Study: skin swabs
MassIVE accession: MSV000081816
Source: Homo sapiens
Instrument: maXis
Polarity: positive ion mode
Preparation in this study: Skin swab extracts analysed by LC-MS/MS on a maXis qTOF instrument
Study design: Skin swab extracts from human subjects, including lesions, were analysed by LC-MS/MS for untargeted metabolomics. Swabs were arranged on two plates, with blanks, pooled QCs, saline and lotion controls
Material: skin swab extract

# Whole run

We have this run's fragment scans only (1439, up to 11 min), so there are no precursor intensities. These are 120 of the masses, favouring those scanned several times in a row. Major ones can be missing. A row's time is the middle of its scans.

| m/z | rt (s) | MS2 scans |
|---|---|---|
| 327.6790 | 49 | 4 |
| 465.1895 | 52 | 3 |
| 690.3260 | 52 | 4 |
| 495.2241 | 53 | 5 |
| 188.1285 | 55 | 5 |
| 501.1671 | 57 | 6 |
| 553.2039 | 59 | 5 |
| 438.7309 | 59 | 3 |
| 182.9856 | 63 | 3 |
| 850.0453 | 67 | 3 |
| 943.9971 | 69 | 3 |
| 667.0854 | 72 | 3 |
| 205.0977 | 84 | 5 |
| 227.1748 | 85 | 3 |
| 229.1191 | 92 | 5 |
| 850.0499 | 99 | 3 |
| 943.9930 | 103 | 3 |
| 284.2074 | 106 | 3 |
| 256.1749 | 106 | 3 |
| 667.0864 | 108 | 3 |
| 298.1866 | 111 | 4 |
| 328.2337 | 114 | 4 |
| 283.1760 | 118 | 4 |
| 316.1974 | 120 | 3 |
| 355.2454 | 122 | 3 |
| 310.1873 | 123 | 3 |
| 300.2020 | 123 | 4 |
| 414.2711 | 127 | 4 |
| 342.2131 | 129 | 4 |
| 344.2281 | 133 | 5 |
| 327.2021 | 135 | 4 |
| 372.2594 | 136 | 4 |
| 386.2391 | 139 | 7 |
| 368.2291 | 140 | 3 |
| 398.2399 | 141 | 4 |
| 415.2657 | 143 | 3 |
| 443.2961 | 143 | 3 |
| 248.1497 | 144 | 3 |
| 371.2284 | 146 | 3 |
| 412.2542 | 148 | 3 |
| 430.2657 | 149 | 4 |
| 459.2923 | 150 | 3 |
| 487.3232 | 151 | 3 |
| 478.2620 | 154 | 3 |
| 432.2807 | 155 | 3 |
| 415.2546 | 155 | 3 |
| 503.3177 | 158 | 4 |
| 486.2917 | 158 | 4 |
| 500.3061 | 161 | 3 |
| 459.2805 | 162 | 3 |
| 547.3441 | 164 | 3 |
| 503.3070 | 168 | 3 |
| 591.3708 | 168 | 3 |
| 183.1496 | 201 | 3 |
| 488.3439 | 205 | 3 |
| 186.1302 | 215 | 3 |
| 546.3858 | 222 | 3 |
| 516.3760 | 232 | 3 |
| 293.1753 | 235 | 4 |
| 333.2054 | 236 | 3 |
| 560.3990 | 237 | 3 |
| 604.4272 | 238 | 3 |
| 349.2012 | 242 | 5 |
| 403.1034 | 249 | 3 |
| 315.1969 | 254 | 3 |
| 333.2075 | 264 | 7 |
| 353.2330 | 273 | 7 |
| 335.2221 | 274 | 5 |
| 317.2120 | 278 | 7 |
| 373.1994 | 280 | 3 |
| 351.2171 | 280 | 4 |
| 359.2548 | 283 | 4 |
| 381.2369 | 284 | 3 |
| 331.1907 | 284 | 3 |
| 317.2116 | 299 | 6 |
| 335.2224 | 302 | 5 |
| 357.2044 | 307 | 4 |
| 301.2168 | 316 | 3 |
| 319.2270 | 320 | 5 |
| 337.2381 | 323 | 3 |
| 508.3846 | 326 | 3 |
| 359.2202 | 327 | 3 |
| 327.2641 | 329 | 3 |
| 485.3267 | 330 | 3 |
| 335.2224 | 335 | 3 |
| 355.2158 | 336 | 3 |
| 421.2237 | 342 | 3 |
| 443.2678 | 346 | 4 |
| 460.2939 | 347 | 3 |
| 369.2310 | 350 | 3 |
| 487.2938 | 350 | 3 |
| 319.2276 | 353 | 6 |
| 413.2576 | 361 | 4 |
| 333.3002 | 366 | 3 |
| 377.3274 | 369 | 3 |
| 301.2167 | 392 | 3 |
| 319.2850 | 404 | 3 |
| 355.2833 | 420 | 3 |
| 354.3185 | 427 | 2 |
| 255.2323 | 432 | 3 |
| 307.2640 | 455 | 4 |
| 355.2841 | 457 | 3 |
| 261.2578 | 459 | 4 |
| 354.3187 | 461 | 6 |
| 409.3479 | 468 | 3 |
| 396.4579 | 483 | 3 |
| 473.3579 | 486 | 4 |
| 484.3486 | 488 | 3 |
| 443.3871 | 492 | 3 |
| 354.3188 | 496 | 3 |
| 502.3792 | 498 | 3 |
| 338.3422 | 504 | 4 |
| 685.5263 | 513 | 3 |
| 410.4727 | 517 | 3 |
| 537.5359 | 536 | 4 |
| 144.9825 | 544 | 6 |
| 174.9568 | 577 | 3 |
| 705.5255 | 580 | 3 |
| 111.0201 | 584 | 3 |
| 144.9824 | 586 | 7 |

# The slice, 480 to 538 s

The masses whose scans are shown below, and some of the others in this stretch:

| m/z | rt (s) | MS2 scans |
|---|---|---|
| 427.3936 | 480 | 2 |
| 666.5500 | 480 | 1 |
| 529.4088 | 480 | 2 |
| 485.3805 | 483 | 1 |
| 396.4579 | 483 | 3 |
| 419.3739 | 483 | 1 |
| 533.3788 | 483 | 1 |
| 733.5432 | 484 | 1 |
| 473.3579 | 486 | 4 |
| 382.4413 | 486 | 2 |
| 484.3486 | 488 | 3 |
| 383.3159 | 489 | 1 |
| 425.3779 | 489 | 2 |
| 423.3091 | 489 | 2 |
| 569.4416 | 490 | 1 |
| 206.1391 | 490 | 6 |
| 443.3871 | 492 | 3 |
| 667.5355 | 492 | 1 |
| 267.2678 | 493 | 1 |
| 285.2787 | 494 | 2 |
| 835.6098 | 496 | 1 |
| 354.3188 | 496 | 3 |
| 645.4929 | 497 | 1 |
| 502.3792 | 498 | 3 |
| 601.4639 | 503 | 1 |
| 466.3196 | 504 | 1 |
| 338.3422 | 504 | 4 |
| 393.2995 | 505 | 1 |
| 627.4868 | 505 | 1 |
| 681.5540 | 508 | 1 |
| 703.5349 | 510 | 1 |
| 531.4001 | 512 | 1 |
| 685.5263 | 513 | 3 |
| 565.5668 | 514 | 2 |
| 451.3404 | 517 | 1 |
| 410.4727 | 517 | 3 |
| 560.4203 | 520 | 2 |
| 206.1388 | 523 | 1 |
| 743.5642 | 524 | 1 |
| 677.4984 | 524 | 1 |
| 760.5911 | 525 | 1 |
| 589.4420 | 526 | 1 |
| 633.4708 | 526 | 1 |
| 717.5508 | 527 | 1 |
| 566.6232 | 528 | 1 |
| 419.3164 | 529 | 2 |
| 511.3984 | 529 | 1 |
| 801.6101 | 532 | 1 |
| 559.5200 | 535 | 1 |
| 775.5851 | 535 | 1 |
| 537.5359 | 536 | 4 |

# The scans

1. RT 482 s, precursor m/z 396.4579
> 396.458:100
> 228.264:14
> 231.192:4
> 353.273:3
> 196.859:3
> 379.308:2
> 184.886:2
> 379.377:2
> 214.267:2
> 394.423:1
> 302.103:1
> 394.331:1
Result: Tentative composition C27H58N+. This scan alone may not settle the call.

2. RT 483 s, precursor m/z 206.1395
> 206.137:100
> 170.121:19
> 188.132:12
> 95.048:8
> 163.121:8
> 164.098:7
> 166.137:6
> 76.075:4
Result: The ion is C9H20NO4+. This scan alone may not settle the call.

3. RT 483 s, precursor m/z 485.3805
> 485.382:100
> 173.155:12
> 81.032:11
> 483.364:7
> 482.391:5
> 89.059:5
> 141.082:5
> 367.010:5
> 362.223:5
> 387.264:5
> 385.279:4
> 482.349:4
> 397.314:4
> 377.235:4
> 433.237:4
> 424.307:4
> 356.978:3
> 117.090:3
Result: The ion is C26H54NaO6+. This ion alone may not settle the call.

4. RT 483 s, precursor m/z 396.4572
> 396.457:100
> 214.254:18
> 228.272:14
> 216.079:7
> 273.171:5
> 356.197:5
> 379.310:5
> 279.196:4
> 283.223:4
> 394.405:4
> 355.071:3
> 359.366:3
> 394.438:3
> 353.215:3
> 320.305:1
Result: Tentative composition C27H58N+. This scan alone may not settle the call.

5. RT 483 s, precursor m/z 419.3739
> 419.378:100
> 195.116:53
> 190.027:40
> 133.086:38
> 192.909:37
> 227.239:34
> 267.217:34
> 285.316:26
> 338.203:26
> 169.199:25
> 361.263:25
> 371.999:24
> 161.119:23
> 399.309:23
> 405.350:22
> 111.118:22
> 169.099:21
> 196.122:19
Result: Tentative composition C24H51O5+. This scan alone may not settle the call.

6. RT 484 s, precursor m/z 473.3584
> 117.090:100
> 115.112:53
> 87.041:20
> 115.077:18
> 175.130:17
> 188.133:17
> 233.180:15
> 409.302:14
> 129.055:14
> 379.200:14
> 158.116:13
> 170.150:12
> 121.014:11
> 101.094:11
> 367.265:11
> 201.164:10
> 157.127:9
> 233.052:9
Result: Tentative composition C30H49O4+. This scan alone may not settle the call.
Assigned peaks:
- 115.112: C7H15O+
- 117.090: C6H13O2+
- 129.055: C6H9O3+
- 201.164: C15H21+

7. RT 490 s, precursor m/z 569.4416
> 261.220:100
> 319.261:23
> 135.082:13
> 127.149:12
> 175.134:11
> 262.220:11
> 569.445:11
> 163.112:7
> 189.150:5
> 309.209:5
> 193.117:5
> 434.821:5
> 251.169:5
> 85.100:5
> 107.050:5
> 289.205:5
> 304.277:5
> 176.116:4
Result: Tentative composition C33H61O7+.
Structure candidates for C33H60O7 [M+H]+, most likely first:
- CCCCCCCCCc1ccc(OCC(C)OCC(C)OCC(C)OCC(C)OCC(C)OCC(C)O)cc1 (0.32)
- something else (0.68)
Assigned peaks:
- 85.100: C6H13+
- 107.050: C7H7O+
- 127.149: C9H19+
- 135.082: C9H11O+
- 163.112: C11H15O+
- 175.134: C9H19O3+
- 189.150: C10H21O3+
- 261.220: C18H29O+
- 309.209: C18H29O4+
- 319.261: C21H35O2+
- 569.445: C33H61O7+ precursor

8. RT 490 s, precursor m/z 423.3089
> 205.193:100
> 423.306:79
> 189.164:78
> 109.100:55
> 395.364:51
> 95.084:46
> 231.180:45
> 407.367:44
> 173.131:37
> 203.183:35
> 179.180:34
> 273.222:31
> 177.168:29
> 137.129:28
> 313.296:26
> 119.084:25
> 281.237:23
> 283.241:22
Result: Tentative composition C23H44NaO5+.
Assigned peaks:
- 179.180: C13H23+
- 189.164: C14H21+
- 283.241: C21H31+
- 423.306: C23H44NaO5+ precursor

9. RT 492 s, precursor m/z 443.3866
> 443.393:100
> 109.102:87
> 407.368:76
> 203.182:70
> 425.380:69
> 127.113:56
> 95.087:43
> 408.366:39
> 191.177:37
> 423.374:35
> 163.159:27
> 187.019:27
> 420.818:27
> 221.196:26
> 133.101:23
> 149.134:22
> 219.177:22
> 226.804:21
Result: The ion is C30H51O2+.

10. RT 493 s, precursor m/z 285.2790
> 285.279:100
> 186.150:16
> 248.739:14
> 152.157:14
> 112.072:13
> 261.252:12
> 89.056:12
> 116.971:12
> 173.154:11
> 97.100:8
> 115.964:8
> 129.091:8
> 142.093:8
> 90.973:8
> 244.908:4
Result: Tentative composition C18H37O2+. This scan alone may not settle the call.

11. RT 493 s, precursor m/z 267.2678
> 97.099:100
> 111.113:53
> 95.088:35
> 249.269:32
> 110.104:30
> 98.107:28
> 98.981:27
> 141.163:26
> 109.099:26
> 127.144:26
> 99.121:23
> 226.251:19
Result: Tentative composition C18H35O+. Some main peaks are unassigned, so the spectrum may be mixed.

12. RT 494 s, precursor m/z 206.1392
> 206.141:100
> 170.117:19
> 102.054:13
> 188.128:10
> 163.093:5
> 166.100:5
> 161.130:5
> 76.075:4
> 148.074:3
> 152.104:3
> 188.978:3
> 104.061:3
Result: Likely Dexpanthenol, CC(C)(CO)C(O)C(=O)NCCCO (C9H19NO4, [M+H]+). This scan alone may not settle the call.
Structure candidates for C9H19NO4 [M+H]+, most likely first:
- Dexpanthenol, CC(C)(CO)C(O)C(=O)NCCCO (0.86)
- something else (0.14)
Assigned peaks:
- 76.075: C3H10NO+
- 102.054: C4H8NO2+ (piece *C(=O)NCCCO)
- 170.117: C9H16NO2+
- 188.128: C9H18NO3+
- 206.141: C9H20NO4+ precursor

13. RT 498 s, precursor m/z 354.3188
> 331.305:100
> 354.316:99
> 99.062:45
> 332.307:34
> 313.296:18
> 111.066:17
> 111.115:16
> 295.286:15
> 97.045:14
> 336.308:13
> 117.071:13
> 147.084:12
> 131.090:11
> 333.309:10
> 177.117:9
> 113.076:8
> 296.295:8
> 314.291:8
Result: Mass differences fit H2O to 336.308. No formula scored well. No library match.

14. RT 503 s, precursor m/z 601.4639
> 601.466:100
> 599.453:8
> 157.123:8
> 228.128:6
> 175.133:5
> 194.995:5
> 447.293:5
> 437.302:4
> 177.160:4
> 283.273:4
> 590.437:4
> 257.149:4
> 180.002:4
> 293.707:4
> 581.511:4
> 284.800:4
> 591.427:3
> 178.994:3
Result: Tentative composition C32H66NaO8+. This ion alone may not settle the call.

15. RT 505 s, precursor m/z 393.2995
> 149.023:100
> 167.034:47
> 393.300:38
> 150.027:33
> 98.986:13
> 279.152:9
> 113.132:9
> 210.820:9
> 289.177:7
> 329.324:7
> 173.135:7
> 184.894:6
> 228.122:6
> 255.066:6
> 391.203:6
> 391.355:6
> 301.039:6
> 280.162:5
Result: Tentative composition C24H41O4+. This scan alone may not settle the call.
Assigned peaks:
- 113.132: C8H17+
- 149.023: C8H5O3+
- 167.034: C8H7O4+
- 393.300: C24H41O4+ precursor

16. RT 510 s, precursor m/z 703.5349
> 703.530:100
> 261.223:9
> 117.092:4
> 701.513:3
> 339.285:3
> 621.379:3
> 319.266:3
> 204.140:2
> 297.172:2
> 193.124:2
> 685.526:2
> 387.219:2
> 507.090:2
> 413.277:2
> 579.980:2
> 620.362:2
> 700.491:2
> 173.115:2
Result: Mass differences fit H2O to 685.526. Formula candidates: C39H75O10+, score 0.73; C40H71N4O6+, score 0.11. The first would be C39H74O10 as [M+H]+. Under C39H75O10+: peaks explained: 685.526 C39H73O9+, 413.277 C19H41O9+, 387.219 C16H35O10+, 339.285 C21H39O3+, 319.266 C21H35O2+, 297.172 C16H25O5+, 261.223 C18H29O+, 193.124 C12H17O2+, 173.115 C9H17O3+, 117.092 C6H13O2+. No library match.

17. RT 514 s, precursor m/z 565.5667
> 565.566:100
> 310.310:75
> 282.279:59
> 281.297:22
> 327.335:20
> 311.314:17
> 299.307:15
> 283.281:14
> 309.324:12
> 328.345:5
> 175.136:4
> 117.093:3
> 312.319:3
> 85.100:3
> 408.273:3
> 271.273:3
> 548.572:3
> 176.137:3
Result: [M+H]+ of C36H72N2O2; probably N-[2-(hexadecanoylamino)ethyl]octadecanamide, CCCCCCCCCCCCCCCCCC(=O)NCCNC(=O)CCCCCCCCCCCCCCC or a near isomer.
Assigned peaks:
- 85.100: C6H13+
- 271.273: C16H35N2O+
- 281.297: C18H37N2+
- 282.279: C18H36NO+
- 299.307: C18H39N2O+
- 309.324: C20H41N2+
- 310.310: C20H40NO+
- 327.335: C20H43N2O+
- 565.566: C36H73N2O2+ precursor

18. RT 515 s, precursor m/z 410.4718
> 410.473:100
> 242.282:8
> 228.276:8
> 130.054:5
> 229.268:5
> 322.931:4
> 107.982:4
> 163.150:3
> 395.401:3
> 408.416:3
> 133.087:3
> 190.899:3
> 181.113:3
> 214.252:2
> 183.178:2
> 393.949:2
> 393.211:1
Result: Tentative composition C28H60N+.

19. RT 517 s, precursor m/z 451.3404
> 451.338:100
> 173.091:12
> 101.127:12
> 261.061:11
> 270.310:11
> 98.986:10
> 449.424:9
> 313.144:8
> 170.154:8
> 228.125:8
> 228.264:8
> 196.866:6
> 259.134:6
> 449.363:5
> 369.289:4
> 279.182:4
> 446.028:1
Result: Tentative composition C25H48NaO5+. This ion alone may not settle the call.

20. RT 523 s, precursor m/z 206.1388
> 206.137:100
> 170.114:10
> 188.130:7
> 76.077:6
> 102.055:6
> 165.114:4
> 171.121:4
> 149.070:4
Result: The ion is C9H20NO4+. This scan alone may not settle the call.

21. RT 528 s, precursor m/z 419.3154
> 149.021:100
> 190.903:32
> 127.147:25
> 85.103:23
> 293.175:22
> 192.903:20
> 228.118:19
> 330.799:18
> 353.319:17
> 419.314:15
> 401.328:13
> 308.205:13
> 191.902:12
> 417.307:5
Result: Tentative composition C26H43O4+. Some main peaks are unassigned, so the spectrum may be mixed.

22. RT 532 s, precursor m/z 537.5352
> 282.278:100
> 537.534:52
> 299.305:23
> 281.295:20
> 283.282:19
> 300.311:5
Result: Tentatively N-[2-(hexadecanoylamino)ethyl]hexadecanamide, CCCCCCCCCCCCCCCC(=O)NCCNC(=O)CCCCCCCCCCCCCCC or a related isomer (C34H68N2O2, [M+H]+).
Assigned peaks:
- 281.295: C18H37N2+
- 282.278: C18H36NO+
- 299.305: C18H39N2O+
- 537.534: C34H69N2O2+ precursor

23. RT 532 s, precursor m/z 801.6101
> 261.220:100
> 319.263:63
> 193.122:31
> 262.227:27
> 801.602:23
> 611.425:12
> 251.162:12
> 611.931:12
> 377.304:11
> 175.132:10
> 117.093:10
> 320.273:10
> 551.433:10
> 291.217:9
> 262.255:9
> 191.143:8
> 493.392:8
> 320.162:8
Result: No formula scored well. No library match.

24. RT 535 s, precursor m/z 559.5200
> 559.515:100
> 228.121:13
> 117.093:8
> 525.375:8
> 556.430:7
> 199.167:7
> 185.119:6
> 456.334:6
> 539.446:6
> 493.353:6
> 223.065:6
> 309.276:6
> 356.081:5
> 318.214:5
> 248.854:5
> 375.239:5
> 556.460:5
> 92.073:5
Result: Appears at about the same time as scan 22, and together they fit one molecule, C34H68N2O2, as [M+H]+ there and [M+Na]+ here. So this ion is probably C34H68N2NaO2+.

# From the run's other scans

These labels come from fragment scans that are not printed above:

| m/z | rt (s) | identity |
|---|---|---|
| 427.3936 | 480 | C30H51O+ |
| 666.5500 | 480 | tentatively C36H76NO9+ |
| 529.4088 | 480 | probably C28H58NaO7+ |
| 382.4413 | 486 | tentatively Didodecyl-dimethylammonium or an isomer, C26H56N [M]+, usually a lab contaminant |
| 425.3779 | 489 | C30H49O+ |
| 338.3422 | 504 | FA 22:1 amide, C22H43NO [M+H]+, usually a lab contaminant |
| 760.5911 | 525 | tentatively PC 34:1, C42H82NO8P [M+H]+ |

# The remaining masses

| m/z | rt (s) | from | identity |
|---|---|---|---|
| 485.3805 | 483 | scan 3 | probably C26H54NaO6+ |
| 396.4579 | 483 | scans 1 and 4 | tentatively C27H58N+ |
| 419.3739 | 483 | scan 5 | tentatively C24H51O5+ |
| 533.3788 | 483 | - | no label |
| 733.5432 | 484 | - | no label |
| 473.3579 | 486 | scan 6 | tentatively C30H49O4+ |
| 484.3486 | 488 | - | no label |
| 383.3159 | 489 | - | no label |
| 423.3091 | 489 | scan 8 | tentatively C23H44NaO5+ |
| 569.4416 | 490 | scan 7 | tentatively C33H61O7+ |
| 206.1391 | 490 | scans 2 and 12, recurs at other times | likely Dexpanthenol, C9H19NO4 [M+H]+ (perhaps background, or a peak's tail) |
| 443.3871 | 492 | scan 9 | probably C30H51O2+ |
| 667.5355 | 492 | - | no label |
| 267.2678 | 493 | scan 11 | tentatively C18H35O+ (the spectrum may be mixed) |
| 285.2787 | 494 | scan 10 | tentatively C18H37O2+ |
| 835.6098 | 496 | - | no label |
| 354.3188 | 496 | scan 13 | no label |
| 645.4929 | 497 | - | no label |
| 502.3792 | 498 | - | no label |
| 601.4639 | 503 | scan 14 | tentatively C32H66NaO8+ |
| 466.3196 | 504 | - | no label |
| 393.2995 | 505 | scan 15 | tentatively C24H41O4+ |
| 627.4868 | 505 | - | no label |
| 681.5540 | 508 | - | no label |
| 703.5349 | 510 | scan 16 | no label |
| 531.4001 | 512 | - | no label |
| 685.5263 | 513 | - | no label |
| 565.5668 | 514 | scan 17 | likely N-[2-(hexadecanoylamino)ethyl]octadecanamide or an isomer, C36H72N2O2 [M+H]+, usually a lab contaminant |
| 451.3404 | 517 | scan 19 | tentatively C25H48NaO5+ |
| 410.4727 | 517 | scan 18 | tentatively C28H60N+ |
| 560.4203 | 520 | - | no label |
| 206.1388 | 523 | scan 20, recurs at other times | probably C9H20NO4+ (perhaps background, or a peak's tail) |
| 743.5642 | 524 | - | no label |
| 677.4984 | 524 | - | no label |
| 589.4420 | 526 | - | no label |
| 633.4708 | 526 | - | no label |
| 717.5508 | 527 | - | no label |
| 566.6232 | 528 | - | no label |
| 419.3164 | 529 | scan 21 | tentatively C26H43O4+ (the spectrum may be mixed) |
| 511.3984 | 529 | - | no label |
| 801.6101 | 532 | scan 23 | no label |
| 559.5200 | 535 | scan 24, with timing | probably [M+Na]+ of the molecule that gives 537.5359 (tentatively N-[2-(hexadecanoylamino)ethyl]hexadecanamide or an isomer), usually a lab contaminant |
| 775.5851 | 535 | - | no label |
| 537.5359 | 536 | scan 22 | tentatively N-[2-(hexadecanoylamino)ethyl]hexadecanamide or an isomer, C34H68N2O2 [M+H]+, usually a lab contaminant |

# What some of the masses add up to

- At 536 s, 2 masses probably come from one molecule, tentatively N-[2-(hexadecanoylamino)ethyl]hexadecanamide or an isomer (C34H68N2O2), usually a lab contaminant: 537.5359 [M+H]+ and 559.5200 [M+Na]+.